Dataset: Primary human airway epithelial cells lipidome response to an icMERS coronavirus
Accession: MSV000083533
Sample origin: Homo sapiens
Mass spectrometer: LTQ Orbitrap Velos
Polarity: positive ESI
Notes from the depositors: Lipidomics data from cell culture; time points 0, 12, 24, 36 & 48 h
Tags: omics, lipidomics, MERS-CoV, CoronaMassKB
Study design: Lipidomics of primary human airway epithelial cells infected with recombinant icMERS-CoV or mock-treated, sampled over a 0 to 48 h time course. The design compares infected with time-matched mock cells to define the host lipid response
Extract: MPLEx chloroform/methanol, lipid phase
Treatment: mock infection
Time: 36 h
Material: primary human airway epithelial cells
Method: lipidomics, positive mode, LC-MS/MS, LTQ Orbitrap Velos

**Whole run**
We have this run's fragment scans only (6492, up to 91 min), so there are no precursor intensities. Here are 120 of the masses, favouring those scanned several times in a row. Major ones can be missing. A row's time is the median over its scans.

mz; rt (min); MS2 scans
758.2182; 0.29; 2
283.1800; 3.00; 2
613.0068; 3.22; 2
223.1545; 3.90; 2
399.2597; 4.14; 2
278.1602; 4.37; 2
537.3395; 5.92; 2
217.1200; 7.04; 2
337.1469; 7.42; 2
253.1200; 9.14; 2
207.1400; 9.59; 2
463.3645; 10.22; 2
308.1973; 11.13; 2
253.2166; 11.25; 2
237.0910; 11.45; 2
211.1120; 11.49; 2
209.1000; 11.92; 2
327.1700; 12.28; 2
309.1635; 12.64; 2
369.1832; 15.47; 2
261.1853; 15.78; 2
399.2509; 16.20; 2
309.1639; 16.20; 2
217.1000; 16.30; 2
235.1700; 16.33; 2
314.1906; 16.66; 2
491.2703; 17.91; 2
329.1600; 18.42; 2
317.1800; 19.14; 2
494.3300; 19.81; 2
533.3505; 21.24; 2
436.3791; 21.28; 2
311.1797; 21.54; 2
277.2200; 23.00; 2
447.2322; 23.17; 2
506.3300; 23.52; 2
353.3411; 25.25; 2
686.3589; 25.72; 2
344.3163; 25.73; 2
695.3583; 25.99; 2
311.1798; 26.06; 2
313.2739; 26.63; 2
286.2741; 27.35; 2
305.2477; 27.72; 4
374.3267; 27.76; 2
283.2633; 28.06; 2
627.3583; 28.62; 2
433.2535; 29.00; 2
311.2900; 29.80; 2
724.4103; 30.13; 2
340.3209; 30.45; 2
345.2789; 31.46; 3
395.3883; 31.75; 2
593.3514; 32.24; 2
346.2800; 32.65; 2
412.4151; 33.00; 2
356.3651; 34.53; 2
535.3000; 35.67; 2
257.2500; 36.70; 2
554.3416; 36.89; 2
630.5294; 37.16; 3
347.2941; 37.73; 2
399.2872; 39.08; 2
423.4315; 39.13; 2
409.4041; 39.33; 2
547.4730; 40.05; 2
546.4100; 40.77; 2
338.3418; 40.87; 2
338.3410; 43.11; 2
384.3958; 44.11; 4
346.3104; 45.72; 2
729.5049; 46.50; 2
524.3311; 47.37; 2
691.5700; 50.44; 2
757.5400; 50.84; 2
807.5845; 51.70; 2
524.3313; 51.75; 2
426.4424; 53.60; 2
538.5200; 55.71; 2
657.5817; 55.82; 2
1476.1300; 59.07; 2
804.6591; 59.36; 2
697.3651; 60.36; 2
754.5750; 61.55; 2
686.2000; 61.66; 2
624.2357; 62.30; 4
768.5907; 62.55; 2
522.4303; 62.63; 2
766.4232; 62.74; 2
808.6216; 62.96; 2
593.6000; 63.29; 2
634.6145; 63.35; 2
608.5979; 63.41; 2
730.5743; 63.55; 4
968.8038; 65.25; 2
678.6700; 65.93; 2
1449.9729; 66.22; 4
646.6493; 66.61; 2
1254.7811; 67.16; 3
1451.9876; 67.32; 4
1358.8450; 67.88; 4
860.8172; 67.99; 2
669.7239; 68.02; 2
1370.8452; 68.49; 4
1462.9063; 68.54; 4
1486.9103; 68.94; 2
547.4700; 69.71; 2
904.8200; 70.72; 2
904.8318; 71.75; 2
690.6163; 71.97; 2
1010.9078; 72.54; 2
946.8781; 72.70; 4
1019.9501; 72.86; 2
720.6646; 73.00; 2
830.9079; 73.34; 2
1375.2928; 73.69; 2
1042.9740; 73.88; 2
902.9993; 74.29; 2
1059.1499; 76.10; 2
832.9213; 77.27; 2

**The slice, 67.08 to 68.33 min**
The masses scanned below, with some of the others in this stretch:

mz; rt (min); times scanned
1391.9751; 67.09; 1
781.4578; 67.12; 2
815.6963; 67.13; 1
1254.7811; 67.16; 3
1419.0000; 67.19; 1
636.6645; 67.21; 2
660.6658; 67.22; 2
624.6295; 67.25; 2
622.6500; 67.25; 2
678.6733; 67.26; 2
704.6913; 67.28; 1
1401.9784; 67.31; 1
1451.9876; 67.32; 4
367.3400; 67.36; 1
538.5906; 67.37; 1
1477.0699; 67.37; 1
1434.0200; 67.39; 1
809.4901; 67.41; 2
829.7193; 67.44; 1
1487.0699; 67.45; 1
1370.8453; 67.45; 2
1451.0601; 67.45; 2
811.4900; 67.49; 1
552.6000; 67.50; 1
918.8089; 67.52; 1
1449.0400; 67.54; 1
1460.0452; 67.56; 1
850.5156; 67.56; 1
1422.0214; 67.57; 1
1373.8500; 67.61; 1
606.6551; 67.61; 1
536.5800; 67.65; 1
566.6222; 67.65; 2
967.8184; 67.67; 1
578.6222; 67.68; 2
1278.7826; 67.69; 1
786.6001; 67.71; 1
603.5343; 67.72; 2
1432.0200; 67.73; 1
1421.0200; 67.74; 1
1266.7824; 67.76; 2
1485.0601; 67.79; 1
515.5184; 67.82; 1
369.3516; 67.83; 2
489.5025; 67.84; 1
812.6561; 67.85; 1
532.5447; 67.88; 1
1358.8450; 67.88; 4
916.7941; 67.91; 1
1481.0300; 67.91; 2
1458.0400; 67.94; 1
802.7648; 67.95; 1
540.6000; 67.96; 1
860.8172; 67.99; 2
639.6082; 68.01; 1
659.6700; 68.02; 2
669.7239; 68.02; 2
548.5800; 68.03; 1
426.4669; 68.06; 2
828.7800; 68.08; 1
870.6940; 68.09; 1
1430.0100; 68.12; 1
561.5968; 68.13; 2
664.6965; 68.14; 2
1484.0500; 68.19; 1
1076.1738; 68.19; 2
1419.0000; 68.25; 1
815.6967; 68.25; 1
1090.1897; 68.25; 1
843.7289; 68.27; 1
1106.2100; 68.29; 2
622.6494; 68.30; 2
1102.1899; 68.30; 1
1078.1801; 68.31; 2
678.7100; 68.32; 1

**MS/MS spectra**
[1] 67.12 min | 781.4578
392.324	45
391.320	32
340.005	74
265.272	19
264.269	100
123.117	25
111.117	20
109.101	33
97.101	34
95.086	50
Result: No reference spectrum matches. No confident formula. Fragments with one fitting formula: 123.117 C9H15+, 111.117 C8H15+, 109.101 C8H13+, 97.101 C7H13+, 95.086 C7H11+.

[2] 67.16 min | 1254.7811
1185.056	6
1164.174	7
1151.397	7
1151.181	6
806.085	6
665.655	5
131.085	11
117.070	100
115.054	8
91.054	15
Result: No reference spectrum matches. No confident formula. Fragments with one fitting formula: 131.085 C10H11+, 117.070 C9H9+, 115.054 C9H7+, 91.054 C7H7+. Often a marker: 91.054 (benzyl or tropylium); isomers are possible.

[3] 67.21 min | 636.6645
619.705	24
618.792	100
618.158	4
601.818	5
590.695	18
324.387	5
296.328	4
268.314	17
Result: Composition C42H86NO2+; not identified further. A better scan would help confirm this.

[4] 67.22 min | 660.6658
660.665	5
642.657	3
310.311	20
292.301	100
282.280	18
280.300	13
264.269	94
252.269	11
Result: [M+H-H2O]+ of Cer 44:1;O2, C44H87NO3 (rule-based lipid annotation).
Peak formulas, by exact mass: 660.665 precursor; 310.311 C20H40NO+; 292.301 C20H38N+; 282.280 C18H36NO+; 280.300 C19H38N+; 264.269 C18H34N+; 252.269 C17H34N+

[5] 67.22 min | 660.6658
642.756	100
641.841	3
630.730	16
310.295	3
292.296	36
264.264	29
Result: Composition C44H86NO2+; not identified further. A better scan would help confirm this. Some main peaks are unassigned, so the spectrum may be mixed.

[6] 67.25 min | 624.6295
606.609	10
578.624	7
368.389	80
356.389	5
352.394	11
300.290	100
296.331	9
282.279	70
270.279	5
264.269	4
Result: Probably Cer 40:0;O2, C40H81NO3, as [M+H]+. Confidence 0.89.
Peak formulas, by exact mass: 578.624 C39H80NO+ (loss of CH2O2); 368.389 C24H50NO+; 356.389 C23H50NO+; 352.394 C24H50N+; 300.290 C18H38NO2+; 296.331 C20H42N+; 282.279 C18H36NO+; 270.279 C17H36NO+

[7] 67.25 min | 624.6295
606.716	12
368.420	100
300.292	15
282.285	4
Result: Composition C40H82NO3+; not identified further. A better scan would help confirm this.

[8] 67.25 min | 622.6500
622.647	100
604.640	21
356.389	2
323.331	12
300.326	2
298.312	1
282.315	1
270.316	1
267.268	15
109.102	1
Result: Ion formula probably C41H84NO2+. Confidence 0.86.
Peak formulas, by exact mass: 622.647 precursor; 604.640 C41H82NO+ (loss of H2O); 356.389 C23H50NO+; 323.331 C22H43O+; 300.326 C19H42NO+; 298.312 C19H40NO+; 282.315 C19H40N+; 270.316 C18H40N+; 267.268 C18H35O+

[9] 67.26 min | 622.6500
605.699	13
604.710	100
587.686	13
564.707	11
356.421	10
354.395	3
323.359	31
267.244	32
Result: Ion formula probably C41H84NO2+. A better scan would help confirm this.

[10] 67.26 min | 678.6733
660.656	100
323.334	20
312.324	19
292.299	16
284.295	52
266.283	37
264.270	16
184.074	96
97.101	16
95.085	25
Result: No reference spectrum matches. No confident formula. Fragments with one fitting formula: 97.101 C7H13+, 95.085 C7H11+.

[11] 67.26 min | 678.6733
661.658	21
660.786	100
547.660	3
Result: Ion formula probably C44H88NO3+. A better scan would help confirm this.

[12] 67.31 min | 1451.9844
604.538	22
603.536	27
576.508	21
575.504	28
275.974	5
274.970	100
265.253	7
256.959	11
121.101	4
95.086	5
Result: C79H146NaO17P2+; most likely C79H146O17P2 as [M+Na]+. No structure assigned. Confidence 0.77. Likely class: Glycerophospholipids.
Peak formulas, by exact mass: 274.970 C3H10NaO9P2+; 265.253 C18H33O+; 256.959 C3H8NaO8P2+; 95.086 C7H11+

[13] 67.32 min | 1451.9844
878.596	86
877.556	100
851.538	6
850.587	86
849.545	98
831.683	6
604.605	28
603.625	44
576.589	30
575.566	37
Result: Ion formula probably C79H146NaO17P2+. A better scan would help confirm this. Some main peaks are unassigned, so the spectrum may be mixed.

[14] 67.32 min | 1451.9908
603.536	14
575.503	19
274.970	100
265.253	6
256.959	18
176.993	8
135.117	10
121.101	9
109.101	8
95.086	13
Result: C79H146NaO17P2+; most likely C79H146O17P2 as [M+Na]+. No structure assigned. Confidence 0.77.
Peak formulas, by exact mass: 274.970 C3H10NaO9P2+; 265.253 C18H33O+; 256.959 C3H8NaO8P2+; 176.993 C3H7NaO5P+; 135.117 C10H15+; 121.101 C9H13+; 109.101 C8H13+; 95.086 C7H11+

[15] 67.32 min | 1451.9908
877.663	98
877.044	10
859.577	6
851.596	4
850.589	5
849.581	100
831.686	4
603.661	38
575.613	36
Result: Ion formula probably C79H146NaO17P2+. A better scan would help confirm this. Some main peaks are unassigned, so the spectrum may be mixed.

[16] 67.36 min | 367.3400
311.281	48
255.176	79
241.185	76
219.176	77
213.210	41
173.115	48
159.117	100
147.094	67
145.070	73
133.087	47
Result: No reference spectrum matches. No confident formula. Fragments with one fitting formula: 159.117 C12H15+.

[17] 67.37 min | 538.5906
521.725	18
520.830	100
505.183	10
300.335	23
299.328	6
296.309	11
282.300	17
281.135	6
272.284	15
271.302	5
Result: Composition C36H76NO+; not identified further. A better scan would help confirm this.

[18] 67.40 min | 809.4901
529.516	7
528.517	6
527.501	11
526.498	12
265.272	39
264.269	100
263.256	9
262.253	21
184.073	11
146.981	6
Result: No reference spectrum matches. No confident formula.

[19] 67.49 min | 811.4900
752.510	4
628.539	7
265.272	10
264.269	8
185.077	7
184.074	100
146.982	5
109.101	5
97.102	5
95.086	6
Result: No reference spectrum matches. No confident formula. Fragments with one fitting formula: 97.102 C7H13+, 95.086 C7H11+.

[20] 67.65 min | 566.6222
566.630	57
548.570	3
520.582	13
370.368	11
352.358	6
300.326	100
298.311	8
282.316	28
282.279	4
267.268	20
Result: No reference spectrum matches. Tentative formulas, best first: C38H80NO+, score 0.67. The first would be C38H79NO as [M+H]+. If C38H80NO+: peaks explained: 520.582 C36H74N+, 300.326 C19H42NO+, 298.311 C19H40NO+, 282.316 C19H40N+, 267.268 C18H35O+. Mass differences fit C2H6O to 520.582.

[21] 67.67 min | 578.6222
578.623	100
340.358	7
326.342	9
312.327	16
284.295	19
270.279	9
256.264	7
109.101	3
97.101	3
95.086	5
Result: C39H80NO+; most likely C39H79NO as [M+H]+. No structure assigned. Confidence 0.90.
Ranked candidates for C39H79NO [M+H]+: nonatriacontanamide, CCCCCCCCCCCCCCCCCCCCCCCCCCCCCCCCCCCCCCC(N)=O (9%); N-octadecylhenicosanamide, CCCCCCCCCCCCCCCCCCCCC(=O)NCCCCCCCCCCCCCCCCCC (6%); CCCCCCCCCCCCCCCCCCCCCC(=O)NCCCCCCCCCCCCCCCCC (in silico) (4%); CCCCCCCCCCCCCCCCCCCNC(=O)CCCCCCCCCCCCCCCCCCC (in silico) (4%); none of these (77%)
Peak formulas, by exact mass: 578.623 precursor; 340.358 C22H46NO+; 326.342 C21H44NO+; 312.327 C20H42NO+; 284.295 C18H38NO+; 270.279 C17H36NO+; 256.264 C16H34NO+; 109.101 C8H13+; 97.101 C7H13+; 95.086 C7H11+

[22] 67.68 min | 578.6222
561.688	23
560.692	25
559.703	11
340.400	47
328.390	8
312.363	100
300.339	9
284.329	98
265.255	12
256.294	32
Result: Ion formula probably C39H80NO+.

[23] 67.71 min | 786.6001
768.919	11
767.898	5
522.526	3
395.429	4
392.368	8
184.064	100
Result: Ion formula probably C44H85NO8P+. Confidence 0.77. Likely class: Glycerophospholipids.

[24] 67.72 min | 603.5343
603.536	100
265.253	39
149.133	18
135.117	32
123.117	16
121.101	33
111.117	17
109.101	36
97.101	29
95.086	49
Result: Composition C39H71O4+; not identified further. Confidence 1.00.
Peak formulas, by exact mass: 603.536 precursor; 265.253 C18H33O+; 149.133 C11H17+; 135.117 C10H15+; 123.117 C9H15+; 121.101 C9H13+; 111.117 C8H15+; 109.101 C8H13+; 97.101 C7H13+; 95.086 C7H11+

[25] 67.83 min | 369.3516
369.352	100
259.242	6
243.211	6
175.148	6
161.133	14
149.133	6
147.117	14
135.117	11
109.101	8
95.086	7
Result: Composition C27H45+; not identified further. Confidence 1.00. Likely class: Steroids and steroid derivatives.
Peak formulas, by exact mass: 369.352 precursor; 259.242 C19H31+; 243.211 C18H27+; 175.148 C13H19+; 161.133 C12H17+; 149.133 C11H17+; 147.117 C11H15+; 135.117 C10H15+; 109.101 C8H13+; 95.086 C7H11+

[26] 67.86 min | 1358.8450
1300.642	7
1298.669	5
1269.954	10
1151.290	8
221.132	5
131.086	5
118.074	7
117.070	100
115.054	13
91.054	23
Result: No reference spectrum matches. No confident formula. Fragments with one fitting formula: 131.086 C10H11+, 117.070 C9H9+, 115.054 C9H7+, 91.054 C7H7+. Often a marker: 91.054 (benzyl or tropylium); isomers are possible.

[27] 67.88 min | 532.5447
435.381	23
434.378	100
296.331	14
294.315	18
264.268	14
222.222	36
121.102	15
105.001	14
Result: Ion formula probably C36H70NO+.

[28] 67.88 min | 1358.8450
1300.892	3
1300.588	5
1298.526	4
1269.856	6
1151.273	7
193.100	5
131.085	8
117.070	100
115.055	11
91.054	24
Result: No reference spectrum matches. No confident formula. Fragments with one fitting formula: 131.085 C10H11+, 117.070 C9H9+, 115.055 C9H7+, 91.054 C7H7+. Often a marker: 91.054 (benzyl or tropylium); isomers are possible.

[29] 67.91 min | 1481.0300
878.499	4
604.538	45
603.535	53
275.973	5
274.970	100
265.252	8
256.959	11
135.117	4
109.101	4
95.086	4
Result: Tentatively the lipid CL 72:4 (C81H150O17P2, [M+Na]+). What was isolated is the M+1 isotope of that ion. Confidence 0.51.

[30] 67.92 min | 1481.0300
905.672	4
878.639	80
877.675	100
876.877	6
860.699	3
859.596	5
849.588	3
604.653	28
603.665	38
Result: Ion formula probably C81H150NaO17P2+. What was isolated is the M+1 isotope of that ion.

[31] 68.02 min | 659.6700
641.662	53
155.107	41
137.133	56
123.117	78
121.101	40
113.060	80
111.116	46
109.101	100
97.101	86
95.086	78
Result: Formula only (level 4): ion C45H87O2+; adduct uncertain.
Peak formulas, by exact mass: 641.662 C45H85O+ (loss of H2O); 155.107 C9H15O2+; 137.133 C10H17+; 123.117 C9H15+; 121.101 C9H13+; 113.060 C6H9O2+; 111.116 C8H15+; 109.101 C8H13+; 97.101 C7H13+; 95.086 C7H11+

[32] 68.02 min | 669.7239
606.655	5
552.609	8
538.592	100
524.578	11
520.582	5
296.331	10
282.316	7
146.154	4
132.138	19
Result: Reads as inorganic or metal-containing ion. A better scan would help confirm this. Confidence 0.78.

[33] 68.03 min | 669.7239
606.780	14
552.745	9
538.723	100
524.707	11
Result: Reads as inorganic or metal-containing ion. A better scan would help confirm this. Confidence 0.78.

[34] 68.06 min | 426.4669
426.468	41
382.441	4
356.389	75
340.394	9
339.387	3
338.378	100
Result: Composition C28H60NO+; not identified further. Confidence 0.98. Likely class: Organonitrogen compounds.
Peak formulas, by exact mass: 426.468 precursor; 382.441 C26H56N+ (loss of C2H4O); 356.389 C23H50NO+ (loss of C5H10); 340.394 C23H50N+ (loss of C5H10O); 338.378 C23H48N+ (loss of C5H12O)

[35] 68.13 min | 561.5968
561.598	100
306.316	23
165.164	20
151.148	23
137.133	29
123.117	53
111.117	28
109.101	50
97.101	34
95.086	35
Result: Ion formula probably C39H77O+. Confidence 0.57.
Ranked candidates for C39H76O [M+H]+: nonatriacont-30-en-2-one, CCCCCCCCC=CCCCCCCCCCCCCCCCCCCCCCCCCCCCC(C)=O (35%); none of these (65%)
Peak formulas, by exact mass: 561.598 precursor; 165.164 C12H21+; 151.148 C11H19+; 137.133 C10H17+; 123.117 C9H15+; 111.117 C8H15+; 109.101 C8H13+; 97.101 C7H13+; 95.086 C7H11+

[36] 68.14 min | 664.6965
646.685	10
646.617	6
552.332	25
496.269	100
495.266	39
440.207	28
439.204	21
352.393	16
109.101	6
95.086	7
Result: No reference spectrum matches. No confident formula. Mass differences fit H2O to 646.685. Fragments with one fitting formula: 109.101 C8H13+, 95.086 C7H11+.

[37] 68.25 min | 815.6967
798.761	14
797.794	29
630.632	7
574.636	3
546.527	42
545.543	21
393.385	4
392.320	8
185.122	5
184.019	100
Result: Ion formula probably C47H96N2O6P+. A better scan would help confirm this.

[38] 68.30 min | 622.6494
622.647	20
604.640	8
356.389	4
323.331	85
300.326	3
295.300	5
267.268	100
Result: Ion formula probably C41H84NO2+. Confidence 0.86.
Peak formulas, by exact mass: 622.647 precursor; 604.640 C41H82NO+ (loss of H2O); 323.331 C22H43O+; 295.300 C20H39O+; 267.268 C18H35O+

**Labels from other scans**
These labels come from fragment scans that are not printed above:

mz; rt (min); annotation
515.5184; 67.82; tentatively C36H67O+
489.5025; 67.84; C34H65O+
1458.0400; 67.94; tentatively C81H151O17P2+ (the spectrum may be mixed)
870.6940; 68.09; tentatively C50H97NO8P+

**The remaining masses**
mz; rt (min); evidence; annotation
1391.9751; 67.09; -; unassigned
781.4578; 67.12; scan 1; unassigned
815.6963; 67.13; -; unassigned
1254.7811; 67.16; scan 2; unassigned
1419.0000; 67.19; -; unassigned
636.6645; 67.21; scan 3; probably C42H86NO2+
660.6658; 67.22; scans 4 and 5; Cer 44:1;O2, C44H87NO3 [M+H-H2O]+
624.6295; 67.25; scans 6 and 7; likely Cer 40:0;O2, C40H81NO3 [M+H]+
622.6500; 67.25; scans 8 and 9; tentatively C41H84NO2+
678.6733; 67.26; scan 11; tentatively C44H88NO3+
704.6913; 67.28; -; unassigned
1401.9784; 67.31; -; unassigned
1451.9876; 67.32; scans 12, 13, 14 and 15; probably C79H146O17P2 [M+Na]+
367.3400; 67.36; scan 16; unassigned
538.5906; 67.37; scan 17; probably C36H76NO+
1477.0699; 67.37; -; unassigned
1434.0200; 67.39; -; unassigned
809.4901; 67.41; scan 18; unassigned
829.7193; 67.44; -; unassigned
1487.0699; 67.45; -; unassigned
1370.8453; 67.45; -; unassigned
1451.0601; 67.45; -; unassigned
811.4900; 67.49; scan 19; unassigned
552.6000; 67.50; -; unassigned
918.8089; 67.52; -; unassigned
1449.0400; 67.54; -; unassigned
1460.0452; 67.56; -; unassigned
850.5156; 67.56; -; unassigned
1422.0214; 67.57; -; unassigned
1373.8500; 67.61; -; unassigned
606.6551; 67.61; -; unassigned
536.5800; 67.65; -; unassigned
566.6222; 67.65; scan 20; unassigned
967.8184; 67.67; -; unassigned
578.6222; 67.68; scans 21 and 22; probably C39H79NO [M+H]+
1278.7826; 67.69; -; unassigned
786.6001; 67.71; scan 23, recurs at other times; tentatively C44H85NO8P+ (perhaps background, or a peak's tail)
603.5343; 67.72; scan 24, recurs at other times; C39H71O4+ (perhaps background, or a peak's tail)
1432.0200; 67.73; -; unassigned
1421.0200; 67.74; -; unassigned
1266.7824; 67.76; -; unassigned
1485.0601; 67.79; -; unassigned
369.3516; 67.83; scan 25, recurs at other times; C27H45+ (perhaps background, or a peak's tail)
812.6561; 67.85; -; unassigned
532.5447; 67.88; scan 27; tentatively C36H70NO+
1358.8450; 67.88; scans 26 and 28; unassigned
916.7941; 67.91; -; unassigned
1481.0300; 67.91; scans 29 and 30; perhaps an isotope peak of C81H150NaO17P2+
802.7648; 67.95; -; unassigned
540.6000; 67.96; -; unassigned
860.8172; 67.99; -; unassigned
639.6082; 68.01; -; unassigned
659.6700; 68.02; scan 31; C45H87O2+
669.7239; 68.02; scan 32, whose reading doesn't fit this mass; unassigned
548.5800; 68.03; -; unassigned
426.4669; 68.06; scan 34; C28H60NO+
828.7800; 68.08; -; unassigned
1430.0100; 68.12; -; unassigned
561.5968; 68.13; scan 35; tentatively C39H77O+
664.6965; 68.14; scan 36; unassigned
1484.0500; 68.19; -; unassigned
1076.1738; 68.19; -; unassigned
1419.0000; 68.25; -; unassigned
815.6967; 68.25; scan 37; tentatively C47H96N2O6P+
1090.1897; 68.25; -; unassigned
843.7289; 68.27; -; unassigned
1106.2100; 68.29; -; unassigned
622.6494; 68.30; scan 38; tentatively C41H84NO2+
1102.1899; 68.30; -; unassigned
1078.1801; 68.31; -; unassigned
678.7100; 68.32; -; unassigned